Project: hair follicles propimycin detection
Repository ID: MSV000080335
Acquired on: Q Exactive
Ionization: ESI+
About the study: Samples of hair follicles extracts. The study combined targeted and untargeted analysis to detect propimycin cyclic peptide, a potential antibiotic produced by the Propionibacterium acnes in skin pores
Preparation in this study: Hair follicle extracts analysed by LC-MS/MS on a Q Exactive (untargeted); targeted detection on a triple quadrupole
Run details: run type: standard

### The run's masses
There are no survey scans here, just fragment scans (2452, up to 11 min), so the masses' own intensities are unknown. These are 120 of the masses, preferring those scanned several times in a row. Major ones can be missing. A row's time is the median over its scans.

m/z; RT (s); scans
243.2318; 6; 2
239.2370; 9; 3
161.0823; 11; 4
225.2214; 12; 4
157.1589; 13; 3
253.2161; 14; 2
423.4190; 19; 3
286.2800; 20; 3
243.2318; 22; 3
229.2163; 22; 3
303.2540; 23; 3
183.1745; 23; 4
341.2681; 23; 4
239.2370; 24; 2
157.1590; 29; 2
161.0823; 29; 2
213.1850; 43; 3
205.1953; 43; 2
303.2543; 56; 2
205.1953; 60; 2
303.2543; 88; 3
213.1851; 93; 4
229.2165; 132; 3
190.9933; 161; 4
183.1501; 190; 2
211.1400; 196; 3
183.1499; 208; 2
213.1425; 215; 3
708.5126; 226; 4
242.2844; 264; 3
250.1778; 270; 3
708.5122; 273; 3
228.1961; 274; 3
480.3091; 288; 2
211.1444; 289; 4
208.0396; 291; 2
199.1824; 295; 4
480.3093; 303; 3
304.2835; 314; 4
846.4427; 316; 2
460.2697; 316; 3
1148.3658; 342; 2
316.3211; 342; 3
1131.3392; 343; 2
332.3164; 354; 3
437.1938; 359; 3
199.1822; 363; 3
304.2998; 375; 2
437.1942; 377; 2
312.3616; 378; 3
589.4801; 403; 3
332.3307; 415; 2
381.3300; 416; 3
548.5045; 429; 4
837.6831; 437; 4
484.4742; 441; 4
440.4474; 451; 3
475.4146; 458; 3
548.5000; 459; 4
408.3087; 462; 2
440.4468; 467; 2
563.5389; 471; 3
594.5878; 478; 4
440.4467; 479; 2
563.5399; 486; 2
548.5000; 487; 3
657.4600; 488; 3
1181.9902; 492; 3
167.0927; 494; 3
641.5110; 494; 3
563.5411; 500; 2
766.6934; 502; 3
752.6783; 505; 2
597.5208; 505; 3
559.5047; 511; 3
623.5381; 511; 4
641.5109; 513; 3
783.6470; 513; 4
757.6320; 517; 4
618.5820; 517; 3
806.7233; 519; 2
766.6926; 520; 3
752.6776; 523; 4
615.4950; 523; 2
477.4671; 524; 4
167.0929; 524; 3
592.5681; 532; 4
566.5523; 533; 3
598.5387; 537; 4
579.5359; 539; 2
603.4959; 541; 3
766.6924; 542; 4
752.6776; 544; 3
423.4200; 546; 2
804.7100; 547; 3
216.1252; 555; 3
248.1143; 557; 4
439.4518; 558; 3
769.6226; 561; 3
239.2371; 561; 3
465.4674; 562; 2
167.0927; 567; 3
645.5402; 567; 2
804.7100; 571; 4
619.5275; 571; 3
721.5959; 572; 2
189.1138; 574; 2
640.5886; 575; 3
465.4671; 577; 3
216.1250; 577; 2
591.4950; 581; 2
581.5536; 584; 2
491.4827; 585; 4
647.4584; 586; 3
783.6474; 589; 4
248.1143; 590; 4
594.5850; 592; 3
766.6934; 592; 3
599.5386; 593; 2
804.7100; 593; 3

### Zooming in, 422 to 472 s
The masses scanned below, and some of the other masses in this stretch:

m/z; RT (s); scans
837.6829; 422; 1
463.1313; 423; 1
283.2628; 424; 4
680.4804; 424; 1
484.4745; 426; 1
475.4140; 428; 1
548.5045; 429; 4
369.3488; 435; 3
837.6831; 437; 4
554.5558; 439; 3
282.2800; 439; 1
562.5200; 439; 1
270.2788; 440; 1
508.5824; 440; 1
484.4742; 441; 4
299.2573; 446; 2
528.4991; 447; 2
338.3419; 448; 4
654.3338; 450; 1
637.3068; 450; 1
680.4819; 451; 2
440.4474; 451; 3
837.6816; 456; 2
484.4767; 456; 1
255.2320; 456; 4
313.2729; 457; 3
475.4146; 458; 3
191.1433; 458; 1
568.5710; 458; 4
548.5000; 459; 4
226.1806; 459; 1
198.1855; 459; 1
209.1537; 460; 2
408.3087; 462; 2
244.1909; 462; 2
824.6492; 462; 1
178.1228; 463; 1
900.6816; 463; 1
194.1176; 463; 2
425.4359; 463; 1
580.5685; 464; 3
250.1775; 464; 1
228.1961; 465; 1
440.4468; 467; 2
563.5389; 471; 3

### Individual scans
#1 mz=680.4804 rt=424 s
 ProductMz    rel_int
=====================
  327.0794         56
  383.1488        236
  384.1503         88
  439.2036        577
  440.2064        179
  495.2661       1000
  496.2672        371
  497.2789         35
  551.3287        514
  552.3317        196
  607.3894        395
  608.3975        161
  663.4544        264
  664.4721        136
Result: Likely Tris(2,4-di-tert-butylphenyl)phosphate, CC(C)(C)c1ccc(OP(=O)(Oc2ccc(C(C)(C)C)cc2C(C)(C)C)Oc2ccc(C(C)(C)C)cc2C(C)(C)C)c(C(C)(C)C)c1 (C42H63O4P, [M+NH4]+). Estimated probability 0.83. Class: Organic phosphoric acids and derivatives.
Peaks:
  439.2036 C26H32O4P+
  495.2661 C30H40O4P+
  551.3287 C34H48O4P+
  607.3894 C38H56O4P+ loss of C4H11N
  608.3975 C38H57O4P+•
  663.4544 C42H64O4P+ loss of NH3
Structure candidates for C42H63O4P [M+NH4]+, most likely first:
  Tris(2,4-di-tert-butylphenyl)phosphate, CC(C)(C)c1ccc(OP(=O)(Oc2ccc(C(C)(C)C)cc2C(C)(C)C)Oc2ccc(C(C)(C)C)cc2C(C)(C)C)c(C(C)(C)C)c1: 0.83
  other: 0.17

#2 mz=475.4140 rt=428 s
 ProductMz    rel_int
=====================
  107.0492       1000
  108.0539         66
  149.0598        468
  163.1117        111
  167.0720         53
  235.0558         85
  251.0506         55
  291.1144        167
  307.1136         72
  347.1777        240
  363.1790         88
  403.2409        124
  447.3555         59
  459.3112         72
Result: Ranked ion formulas (unconfirmed): C31H55O3+ 0.61. Top candidate: [M+H]+ of C31H54O3. Assuming C31H55O3+: assigned ions: 163.1117 C11H15O+, 149.0598 C9H9O2+, 107.0492 C7H7O+.

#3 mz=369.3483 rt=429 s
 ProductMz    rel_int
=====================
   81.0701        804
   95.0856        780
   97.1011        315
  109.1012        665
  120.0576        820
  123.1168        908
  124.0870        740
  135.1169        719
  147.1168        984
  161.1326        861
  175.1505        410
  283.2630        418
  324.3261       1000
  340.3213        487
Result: Ranked ion formulas (unconfirmed): C22H45N2O2+ 0.34. Neutral losses: CH3NO to 324.3261. Low-mass fragments fit 161.1326 C12H17+, 147.1168 C11H15+, 124.0870 C6H10N3+, 109.1012 C8H13+, 97.1011 C7H13+, 95.0856 C7H11+, 81.0701 C6H9+.

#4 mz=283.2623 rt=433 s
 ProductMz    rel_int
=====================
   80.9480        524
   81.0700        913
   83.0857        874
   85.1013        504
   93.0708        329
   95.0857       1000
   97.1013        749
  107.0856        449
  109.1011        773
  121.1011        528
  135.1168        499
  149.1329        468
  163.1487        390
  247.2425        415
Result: Ion C18H35O2+, likely [M+H]+ of C18H34O2; structure open. Estimated probability 0.84. Class: Fatty Acyls.
Peaks:
  81.0700 C6H9+
  83.0857 C6H11+
  85.1013 C6H13+
  93.0708 C7H9+
  95.0857 C7H11+
  97.1013 C7H13+
  107.0856 C8H11+
  109.1011 C8H13+
  247.2425 C18H31+ loss of 2 H2O

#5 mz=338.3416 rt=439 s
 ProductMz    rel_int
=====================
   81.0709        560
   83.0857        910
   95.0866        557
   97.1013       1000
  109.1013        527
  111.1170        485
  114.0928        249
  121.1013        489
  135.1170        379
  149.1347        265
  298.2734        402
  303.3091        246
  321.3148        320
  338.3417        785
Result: Neutral losses: NH3 to 321.3148. Low-mass fragments fit 111.1170 C8H15+, 109.1013 C8H13+, 97.1013 C7H13+, 83.0857 C6H11+.

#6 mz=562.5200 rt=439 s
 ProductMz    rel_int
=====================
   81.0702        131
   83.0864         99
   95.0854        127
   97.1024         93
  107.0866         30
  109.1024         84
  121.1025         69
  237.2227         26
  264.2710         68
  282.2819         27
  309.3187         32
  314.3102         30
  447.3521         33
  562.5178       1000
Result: Tentative composition C36H68NO3+.

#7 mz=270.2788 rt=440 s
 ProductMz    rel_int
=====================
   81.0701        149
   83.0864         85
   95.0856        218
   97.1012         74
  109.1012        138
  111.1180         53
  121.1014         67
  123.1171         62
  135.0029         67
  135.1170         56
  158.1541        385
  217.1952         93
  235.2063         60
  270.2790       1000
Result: Ion C17H36NO+, likely [M+H]+ of C17H35NO; structure open. Estimated probability 0.78.
Peaks:
  81.0701 C6H9+
  83.0864 C6H11+
  95.0856 C7H11+
  97.1012 C7H13+
  109.1012 C8H13+
  158.1541 C9H20NO+
  270.2790 precursor

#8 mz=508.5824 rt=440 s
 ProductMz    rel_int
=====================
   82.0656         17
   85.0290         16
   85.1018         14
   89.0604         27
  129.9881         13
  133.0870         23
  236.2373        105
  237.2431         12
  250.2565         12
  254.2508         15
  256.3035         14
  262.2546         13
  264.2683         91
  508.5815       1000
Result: Tentative composition C35H74N+.

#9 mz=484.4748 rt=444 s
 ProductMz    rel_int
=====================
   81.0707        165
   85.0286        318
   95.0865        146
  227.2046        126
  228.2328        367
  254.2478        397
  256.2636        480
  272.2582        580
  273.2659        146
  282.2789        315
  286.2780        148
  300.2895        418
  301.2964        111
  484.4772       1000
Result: Ranked ion formulas (unconfirmed): C30H62NO3+ 0.44. Low-mass fragments fit 85.0286 C4H5O2+, 81.0707 C6H9+.

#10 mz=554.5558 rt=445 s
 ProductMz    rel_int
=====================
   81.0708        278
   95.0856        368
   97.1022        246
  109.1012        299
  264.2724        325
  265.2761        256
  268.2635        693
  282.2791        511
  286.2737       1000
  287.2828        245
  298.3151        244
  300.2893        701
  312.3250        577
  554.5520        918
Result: Low-mass fragments fit 109.1012 C8H13+, 95.0856 C7H11+.

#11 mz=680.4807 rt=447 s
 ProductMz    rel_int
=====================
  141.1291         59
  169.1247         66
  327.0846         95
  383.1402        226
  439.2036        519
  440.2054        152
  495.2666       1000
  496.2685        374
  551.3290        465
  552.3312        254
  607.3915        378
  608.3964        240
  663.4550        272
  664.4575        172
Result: Likely Tris(2,4-di-tert-butylphenyl)phosphate, CC(C)(C)c1ccc(OP(=O)(Oc2ccc(C(C)(C)C)cc2C(C)(C)C)Oc2ccc(C(C)(C)C)cc2C(C)(C)C)c(C(C)(C)C)c1 (C42H63O4P, [M+NH4]+). Estimated probability 0.85. Class: Organic phosphoric acids and derivatives.
Peaks:
  383.1402 C22H24O4P+
  439.2036 C26H32O4P+
  495.2666 C30H40O4P+
  551.3290 C34H48O4P+
  607.3915 C38H56O4P+ loss of C4H11N
  663.4550 C42H64O4P+ loss of NH3
Structure candidates for C42H63O4P [M+NH4]+, most likely first:
  Tris(2,4-di-tert-butylphenyl)phosphate, CC(C)(C)c1ccc(OP(=O)(Oc2ccc(C(C)(C)C)cc2C(C)(C)C)Oc2ccc(C(C)(C)C)cc2C(C)(C)C)c(C(C)(C)C)c1: 0.85
  other: 0.15

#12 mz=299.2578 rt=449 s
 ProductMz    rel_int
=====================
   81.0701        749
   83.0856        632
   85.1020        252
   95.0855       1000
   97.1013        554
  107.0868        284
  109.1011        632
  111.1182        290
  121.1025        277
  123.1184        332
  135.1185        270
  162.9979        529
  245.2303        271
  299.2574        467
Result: Ranked ion formulas (unconfirmed): C18H35O3+ 0.90. Assuming C18H35O3+: fragments: 109.1011 C8H13+, 97.1013 C7H13+, 95.0855 C7H11+, 85.1020 C6H13+, 83.0856 C6H11+, 81.0701 C6H9+.

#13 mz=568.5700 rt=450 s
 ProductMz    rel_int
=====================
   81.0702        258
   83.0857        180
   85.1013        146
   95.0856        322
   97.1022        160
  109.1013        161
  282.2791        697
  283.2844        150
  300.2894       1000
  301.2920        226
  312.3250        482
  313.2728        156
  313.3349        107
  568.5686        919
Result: Low-mass fragments fit 109.1013 C8H13+, 95.0856 C7H11+, 85.1013 C6H13+, 83.0857 C6H11+, 81.0702 C6H9+.

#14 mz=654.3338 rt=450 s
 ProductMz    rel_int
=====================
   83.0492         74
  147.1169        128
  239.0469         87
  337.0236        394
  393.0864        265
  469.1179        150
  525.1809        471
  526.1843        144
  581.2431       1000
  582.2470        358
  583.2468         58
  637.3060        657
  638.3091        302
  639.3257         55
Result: [M+NH4]+ of C33H50O8P2; best candidate, uncertain: CC(C)(C)c1ccc(OP2(=O)OCC3(CO2)COP(=O)(Oc2ccc(C(C)(C)C)cc2C(C)(C)C)OC3)c(C(C)(C)C)c1. Estimated probability 0.64.
Peaks:
  83.0492 C5H7O+
  147.1169 C11H15+
  239.0469 C11H12O4P+
  337.0236 C11H15O8P2+
  393.0864 C15H23O8P2+
  469.1179 C21H27O8P2+
  525.1809 C25H35O8P2+
  581.2431 C29H43O8P2+ loss of C4H11N
  637.3060 C33H51O8P2+ loss of NH3
Structure candidates for C33H50O8P2 [M+NH4]+, most likely first:
  CC(C)(C)c1ccc(OP2(=O)OCC3(CO2)COP(=O)(Oc2ccc(C(C)(C)C)cc2C(C)(C)C)OC3)c(C(C)(C)C)c1: 0.64
  other: 0.36

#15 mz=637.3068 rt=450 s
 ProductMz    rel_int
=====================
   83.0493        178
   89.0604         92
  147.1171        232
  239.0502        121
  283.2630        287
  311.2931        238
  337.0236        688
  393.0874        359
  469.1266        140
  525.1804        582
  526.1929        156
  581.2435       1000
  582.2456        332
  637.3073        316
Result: Comes out with scan 14, and together they fit one molecule, C33H50O8P2, as [M+NH4]+ there and [M+H]+ here. So this ion is probably C33H51O8P2+.
Peaks:
  83.0493 C5H7O+
  147.1171 C11H15+
  283.2630 C18H35O2+
  337.0236 C11H15O8P2+
  393.0874 C15H23O8P2+
  525.1804 C25H35O8P2+
  581.2435 C29H43O8P2+ loss of C4H8
  637.3073 precursor
Structure candidates for C33H50O8P2 [M+H]+, most likely first:
  CC(C)(C)c1ccc(OP2(=O)OCC3(CO2)COP(=O)(Oc2ccc(C(C)(C)C)cc2C(C)(C)C)OC3)c(C(C)(C)C)c1: 0.47
  other: 0.53

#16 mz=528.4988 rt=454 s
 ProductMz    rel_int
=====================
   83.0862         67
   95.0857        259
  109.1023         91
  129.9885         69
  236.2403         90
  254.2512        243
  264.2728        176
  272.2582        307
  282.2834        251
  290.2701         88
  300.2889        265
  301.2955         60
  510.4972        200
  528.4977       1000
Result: The ion is C32H66NO4+. A better scan would help confirm this.

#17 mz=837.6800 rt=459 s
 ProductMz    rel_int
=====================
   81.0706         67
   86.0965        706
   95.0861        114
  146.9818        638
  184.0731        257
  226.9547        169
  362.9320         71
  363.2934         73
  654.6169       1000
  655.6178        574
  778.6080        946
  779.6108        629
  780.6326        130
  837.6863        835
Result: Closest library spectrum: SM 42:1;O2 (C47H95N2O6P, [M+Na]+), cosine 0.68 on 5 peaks; too weak to name it. Neutral losses: C3H9N to 778.6080. Low-mass fragments fit 95.0861 C7H11+, 86.0965 C5H12N+, 81.0706 C6H9+.

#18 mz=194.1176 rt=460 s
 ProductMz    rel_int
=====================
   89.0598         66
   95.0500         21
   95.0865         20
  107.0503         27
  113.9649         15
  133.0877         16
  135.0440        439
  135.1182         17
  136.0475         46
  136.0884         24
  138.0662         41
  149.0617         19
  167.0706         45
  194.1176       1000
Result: The ion is C11H16NO2+. A better scan would help confirm this. Estimated probability 0.97.
Peaks:
  95.0500 C6H7O+ loss of C5H9NO
  95.0865 C7H11+ loss of C4H5NO2
  135.0440 C8H7O2+ loss of C3H9N
  194.1176 precursor

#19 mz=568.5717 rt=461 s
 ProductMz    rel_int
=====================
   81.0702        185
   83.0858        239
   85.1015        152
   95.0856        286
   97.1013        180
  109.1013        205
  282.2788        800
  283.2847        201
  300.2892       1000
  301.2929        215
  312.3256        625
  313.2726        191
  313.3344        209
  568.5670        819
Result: Low-mass fragments fit 109.1013 C8H13+, 97.1013 C7H13+, 95.0856 C7H11+, 85.1015 C6H13+, 83.0858 C6H11+, 81.0702 C6H9+.

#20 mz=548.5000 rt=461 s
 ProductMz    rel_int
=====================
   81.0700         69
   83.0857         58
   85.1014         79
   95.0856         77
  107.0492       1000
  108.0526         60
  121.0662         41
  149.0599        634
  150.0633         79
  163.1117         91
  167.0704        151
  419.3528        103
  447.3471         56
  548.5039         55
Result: Low-mass fragments fit 163.1117 C11H15O+, 107.0492 C7H7O+, 95.0856 C7H11+, 85.1014 C6H13+, 83.0857 C6H11+, 81.0700 C6H9+.

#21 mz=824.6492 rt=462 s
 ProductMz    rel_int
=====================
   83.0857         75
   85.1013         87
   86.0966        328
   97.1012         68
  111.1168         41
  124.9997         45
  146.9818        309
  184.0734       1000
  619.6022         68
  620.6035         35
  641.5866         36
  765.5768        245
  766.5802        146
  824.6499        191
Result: Tentatively the lipid PC O-40:4 (C48H90NO7P, [M+H]+). Another ion of the same compound would help confirm this. Estimated probability 0.54.
Peaks:
  83.0857 C6H11+
  85.1013 C6H13+
  86.0966 C5H12N+
  97.1012 C7H13+
  111.1168 C8H15+
  124.9997 C2H6O4P+
  184.0734 C5H15NO4P+
  619.6022 C41H79O3+
  765.5768 C45H82O7P+ loss of C3H9N
  824.6499 precursor

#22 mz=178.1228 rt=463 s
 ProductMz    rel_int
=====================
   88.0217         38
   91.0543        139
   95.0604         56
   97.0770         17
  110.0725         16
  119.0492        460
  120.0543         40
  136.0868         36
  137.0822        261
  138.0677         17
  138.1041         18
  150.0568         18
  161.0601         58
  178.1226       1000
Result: The ion is C11H16NO+. A better scan would help confirm this. Estimated probability 0.94.
Peaks:
  91.0543 C7H7+ loss of C4H9NO
  119.0492 C8H7O+ loss of C3H9N
  178.1226 precursor

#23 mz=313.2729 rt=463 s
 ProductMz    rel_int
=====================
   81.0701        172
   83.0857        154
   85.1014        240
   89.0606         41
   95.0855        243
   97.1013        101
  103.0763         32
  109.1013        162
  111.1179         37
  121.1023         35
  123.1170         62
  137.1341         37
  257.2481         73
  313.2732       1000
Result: Probably MG 16:0, C19H38O4, as [M+H-H2O]+. Estimated probability 0.81.
Peaks:
  81.0701 C6H9+
  83.0857 C6H11+
  85.1014 C6H13+
  95.0855 C7H11+
  97.1013 C7H13+
  103.0763 C5H11O2+
  109.1013 C8H13+
  111.1179 C8H15+
  257.2481 C16H33O2+ loss of C3H4O
  313.2732 precursor

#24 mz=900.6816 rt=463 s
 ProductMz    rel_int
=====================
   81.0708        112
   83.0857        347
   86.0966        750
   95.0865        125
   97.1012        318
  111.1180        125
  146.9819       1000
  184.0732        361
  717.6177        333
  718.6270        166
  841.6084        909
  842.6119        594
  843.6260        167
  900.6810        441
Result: Tentatively the lipid PC O-44:5 (C52H96NO7P, [M+Na]+). Another ion of the same compound would help confirm this. Estimated probability 0.57.
Peaks:
  81.0708 C6H9+
  83.0857 C6H11+
  86.0966 C5H12N+
  95.0865 C7H11+
  97.1012 C7H13+
  146.9819 C2H5NaO4P+
  841.6084 C49H87NaO7P+ loss of C3H9N
  843.6260 C49H89NaO7P+ loss of C3H7N
  900.6810 precursor

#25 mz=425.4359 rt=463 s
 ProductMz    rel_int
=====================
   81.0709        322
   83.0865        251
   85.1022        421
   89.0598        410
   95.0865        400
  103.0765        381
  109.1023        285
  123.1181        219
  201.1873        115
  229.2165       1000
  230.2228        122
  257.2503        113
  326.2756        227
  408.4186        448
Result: Ion C28H57O2+, likely [M+H]+ of C28H56O2; structure open. Estimated probability 0.90. Class: Fatty Acyls.
Peaks:
  81.0709 C6H9+
  83.0865 C6H11+
  85.1022 C6H13+
  95.0865 C7H11+
  229.2165 C14H29O2+
Structure candidates for C28H56O2 [M+H]+, most likely first:
  Myristyl myristate, CCCCCCCCCCCCCCOC(=O)CCCCCCCCCCCCC: 0.25
  octacosanoate, CCCCCCCCCCCCCCCCCCCCCCCCCCCC(=O)O: 0.04
  ethyl hexacosanoate, CCCCCCCCCCCCCCCCCCCCCCCCCC(=O)OCC: 0.04
  other: 0.67

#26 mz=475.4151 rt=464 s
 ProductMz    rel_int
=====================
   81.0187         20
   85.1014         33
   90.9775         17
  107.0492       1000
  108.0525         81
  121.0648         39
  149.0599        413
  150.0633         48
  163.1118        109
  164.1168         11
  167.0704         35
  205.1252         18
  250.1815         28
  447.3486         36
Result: [M+H]+ of C31H54O3; probably octadecyl 3-(3-tert-butyl-4-hydroxyphenyl)propanoate, CCCCCCCCCCCCCCCCCCOC(=O)CCc1ccc(O)c(C(C)(C)C)c1 or a near isomer. Estimated probability 0.70. Class: Fatty Acyls.
Peaks:
  107.0492 C7H7O+
  149.0599 C9H9O2+
  163.1118 C11H15O+

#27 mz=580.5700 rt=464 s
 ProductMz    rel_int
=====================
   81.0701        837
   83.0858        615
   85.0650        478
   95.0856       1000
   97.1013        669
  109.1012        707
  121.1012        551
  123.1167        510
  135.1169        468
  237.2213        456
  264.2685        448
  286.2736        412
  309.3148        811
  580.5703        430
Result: Low-mass fragments fit 109.1012 C8H13+, 97.1013 C7H13+, 95.0856 C7H11+, 85.0650 C5H9O+, 83.0858 C6H11+, 81.0701 C6H9+.

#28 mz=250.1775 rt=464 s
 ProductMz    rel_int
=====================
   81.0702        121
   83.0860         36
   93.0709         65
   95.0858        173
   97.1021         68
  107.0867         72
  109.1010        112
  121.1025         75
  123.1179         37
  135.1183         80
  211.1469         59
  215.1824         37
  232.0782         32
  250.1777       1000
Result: Tentatively 13-aminotridec-8-enoic acid, NCCCCC=CCCCCCCC(=O)O or a related isomer (C13H25NO2, [M+Na]+). Estimated probability 0.62. Class: Fatty Acyls. Another ion of the same compound would help confirm this.
Peaks:
  81.0702 C6H9+
  83.0860 C6H11+
  93.0709 C7H9+
  95.0858 C7H11+
  97.1021 C7H13+
  109.1010 C8H13+
  250.1777 precursor

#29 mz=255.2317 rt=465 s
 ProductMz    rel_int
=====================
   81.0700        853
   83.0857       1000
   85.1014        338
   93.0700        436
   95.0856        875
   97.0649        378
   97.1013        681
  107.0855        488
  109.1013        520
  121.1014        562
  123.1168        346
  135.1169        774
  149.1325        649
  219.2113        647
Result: The ion is C16H31O2+. Estimated probability 1.00. Class: Fatty Acyls.
Peaks:
  81.0700 C6H9+
  83.0857 C6H11+
  85.1014 C6H13+
  93.0700 C7H9+
  95.0856 C7H11+
  97.0649 C6H9O+
  97.1013 C7H13+
  107.0855 C8H11+
  109.1013 C8H13+
  219.2113 C16H27+ loss of 2 H2O

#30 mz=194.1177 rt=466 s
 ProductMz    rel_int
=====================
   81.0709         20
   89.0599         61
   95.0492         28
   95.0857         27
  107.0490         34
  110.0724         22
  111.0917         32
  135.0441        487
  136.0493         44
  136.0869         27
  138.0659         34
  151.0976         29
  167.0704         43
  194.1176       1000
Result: The ion is C11H16NO2+. Estimated probability 0.99.
Peaks:
  81.0709 C6H9+
  95.0492 C6H7O+ loss of C5H9NO
  95.0857 C7H11+ loss of C4H5NO2
  107.0490 C7H7O+ loss of C4H9NO
  135.0441 C8H7O2+ loss of C3H9N
  194.1176 precursor

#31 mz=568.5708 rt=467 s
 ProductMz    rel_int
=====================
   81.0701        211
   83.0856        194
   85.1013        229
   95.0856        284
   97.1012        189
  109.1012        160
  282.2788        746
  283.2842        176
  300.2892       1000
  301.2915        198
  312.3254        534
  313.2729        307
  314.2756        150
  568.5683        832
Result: Low-mass fragments fit 109.1012 C8H13+, 97.1012 C7H13+, 95.0856 C7H11+, 85.1013 C6H13+, 83.0856 C6H11+, 81.0701 C6H9+.

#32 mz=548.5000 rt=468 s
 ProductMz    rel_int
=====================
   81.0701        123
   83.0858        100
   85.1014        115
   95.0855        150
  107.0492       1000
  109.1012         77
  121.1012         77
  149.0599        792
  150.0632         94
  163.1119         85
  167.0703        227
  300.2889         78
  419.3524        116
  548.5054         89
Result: Low-mass fragments fit 163.1119 C11H15O+, 109.1012 C8H13+, 107.0492 C7H7O+, 95.0855 C7H11+, 85.1014 C6H13+, 83.0858 C6H11+, 81.0701 C6H9+.

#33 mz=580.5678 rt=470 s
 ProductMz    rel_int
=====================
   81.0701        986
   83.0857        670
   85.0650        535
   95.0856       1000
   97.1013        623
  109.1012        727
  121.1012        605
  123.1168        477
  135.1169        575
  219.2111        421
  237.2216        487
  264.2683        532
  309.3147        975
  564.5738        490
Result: ceramide; Cer 18:1;O2/19:0; C37H73NO3; [M+H]+.
Peaks:
  81.0701 C6H9+
  83.0857 C6H11+
  85.0650 C5H9O+
  95.0856 C7H11+
  97.1013 C7H13+
  109.1012 C8H13+
  219.2111 C16H27+
  237.2216 C16H29O+
  264.2683 C18H34N+
  309.3147 C21H41O+

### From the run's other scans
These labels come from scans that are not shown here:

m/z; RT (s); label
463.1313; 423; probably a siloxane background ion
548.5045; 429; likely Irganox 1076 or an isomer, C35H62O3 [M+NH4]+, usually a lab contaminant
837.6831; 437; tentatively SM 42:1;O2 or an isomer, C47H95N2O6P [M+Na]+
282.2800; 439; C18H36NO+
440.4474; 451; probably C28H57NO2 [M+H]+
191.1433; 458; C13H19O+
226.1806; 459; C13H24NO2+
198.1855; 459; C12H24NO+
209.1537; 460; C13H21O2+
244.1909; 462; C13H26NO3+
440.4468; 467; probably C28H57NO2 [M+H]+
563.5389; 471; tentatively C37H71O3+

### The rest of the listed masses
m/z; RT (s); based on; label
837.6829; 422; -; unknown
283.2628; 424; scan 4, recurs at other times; probably C18H34O2 [M+H]+ (perhaps background, or a peak's tail)
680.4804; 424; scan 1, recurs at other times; likely Tris(2,4-di-tert-butylphenyl)phosphate, C42H63O4P [M+NH4]+, usually a lab contaminant (perhaps background, or a peak's tail)
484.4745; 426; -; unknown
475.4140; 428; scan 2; unknown
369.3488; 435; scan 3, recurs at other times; unknown (perhaps background, or a peak's tail)
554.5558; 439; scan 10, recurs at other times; unknown (perhaps background, or a peak's tail)
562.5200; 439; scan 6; tentatively C36H68NO3+
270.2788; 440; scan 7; probably C17H35NO [M+H]+
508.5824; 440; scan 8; tentatively C35H74N+
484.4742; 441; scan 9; unknown
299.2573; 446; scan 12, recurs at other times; unknown (perhaps background, or a peak's tail)
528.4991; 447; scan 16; probably C32H66NO4+
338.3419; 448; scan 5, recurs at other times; unknown (perhaps background, or a peak's tail)
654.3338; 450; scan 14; tentatively CC(C)(C)c1ccc(OP2(=O)OCC3(CO2)COP(=O)(Oc2ccc(C(C)(C)C)cc2C(C)(C)C)OC3)c(C(C)(C)C)c1, C33H50O8P2 [M+NH4]+, usually a lab contaminant
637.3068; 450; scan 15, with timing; probably [M+H]+ of the molecule that gives 654.3338 (C33H50O8P2), usually a lab contaminant
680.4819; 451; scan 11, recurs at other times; likely Tris(2,4-di-tert-butylphenyl)phosphate, C42H63O4P [M+NH4]+, usually a lab contaminant (perhaps background, or a peak's tail)
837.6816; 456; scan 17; unknown
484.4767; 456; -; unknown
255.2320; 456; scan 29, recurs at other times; C16H31O2+ (perhaps background, or a peak's tail)
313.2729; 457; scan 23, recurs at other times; likely MG 16:0, C19H38O4 [M+H-H2O]+ (perhaps background, or a peak's tail)
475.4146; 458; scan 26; likely octadecyl 3-(3-tert-butyl-4-hydroxyphenyl)propanoate or an isomer, C31H54O3 [M+H]+, usually a lab contaminant
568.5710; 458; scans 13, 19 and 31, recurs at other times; unknown (perhaps background, or a peak's tail)
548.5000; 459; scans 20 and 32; unknown
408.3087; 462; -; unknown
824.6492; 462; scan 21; tentatively PC O-40:4, C48H90NO7P [M+H]+
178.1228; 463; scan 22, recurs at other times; probably C11H16NO+ (perhaps background, or a peak's tail)
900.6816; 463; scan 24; tentatively PC O-44:5, C52H96NO7P [M+Na]+
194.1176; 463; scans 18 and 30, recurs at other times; probably C11H16NO2+ (perhaps background, or a peak's tail)
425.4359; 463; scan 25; probably C28H56O2 [M+H]+
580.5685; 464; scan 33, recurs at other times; Cer 18:1;O2/19:0, C37H73NO3 [M+H]+ (perhaps background, or a peak's tail)
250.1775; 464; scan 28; tentatively 13-aminotridec-8-enoic acid or an isomer, C13H25NO2 [M+Na]+
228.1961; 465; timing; probably [M+H]+ of the molecule that gives 250.1775 (tentatively 13-aminotridec-8-enoic acid or an isomer)

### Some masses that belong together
- At 450 s, 2 masses probably come from one molecule, tentatively CC(C)(C)c1ccc(OP2(=O)OCC3(CO2)COP(=O)(Oc2ccc(C(C)(C)C)cc2C(C)(C)C)OC3)c(C(C)(C)C)c1 (C33H50O8P2), usually a lab contaminant: 654.3338 [M+NH4]+ and 637.3068 [M+H]+.
- At 464 s, 2 masses probably come from one molecule, tentatively 13-aminotridec-8-enoic acid or an isomer (C13H25NO2): 250.1775 [M+Na]+ and 228.1961 [M+H]+.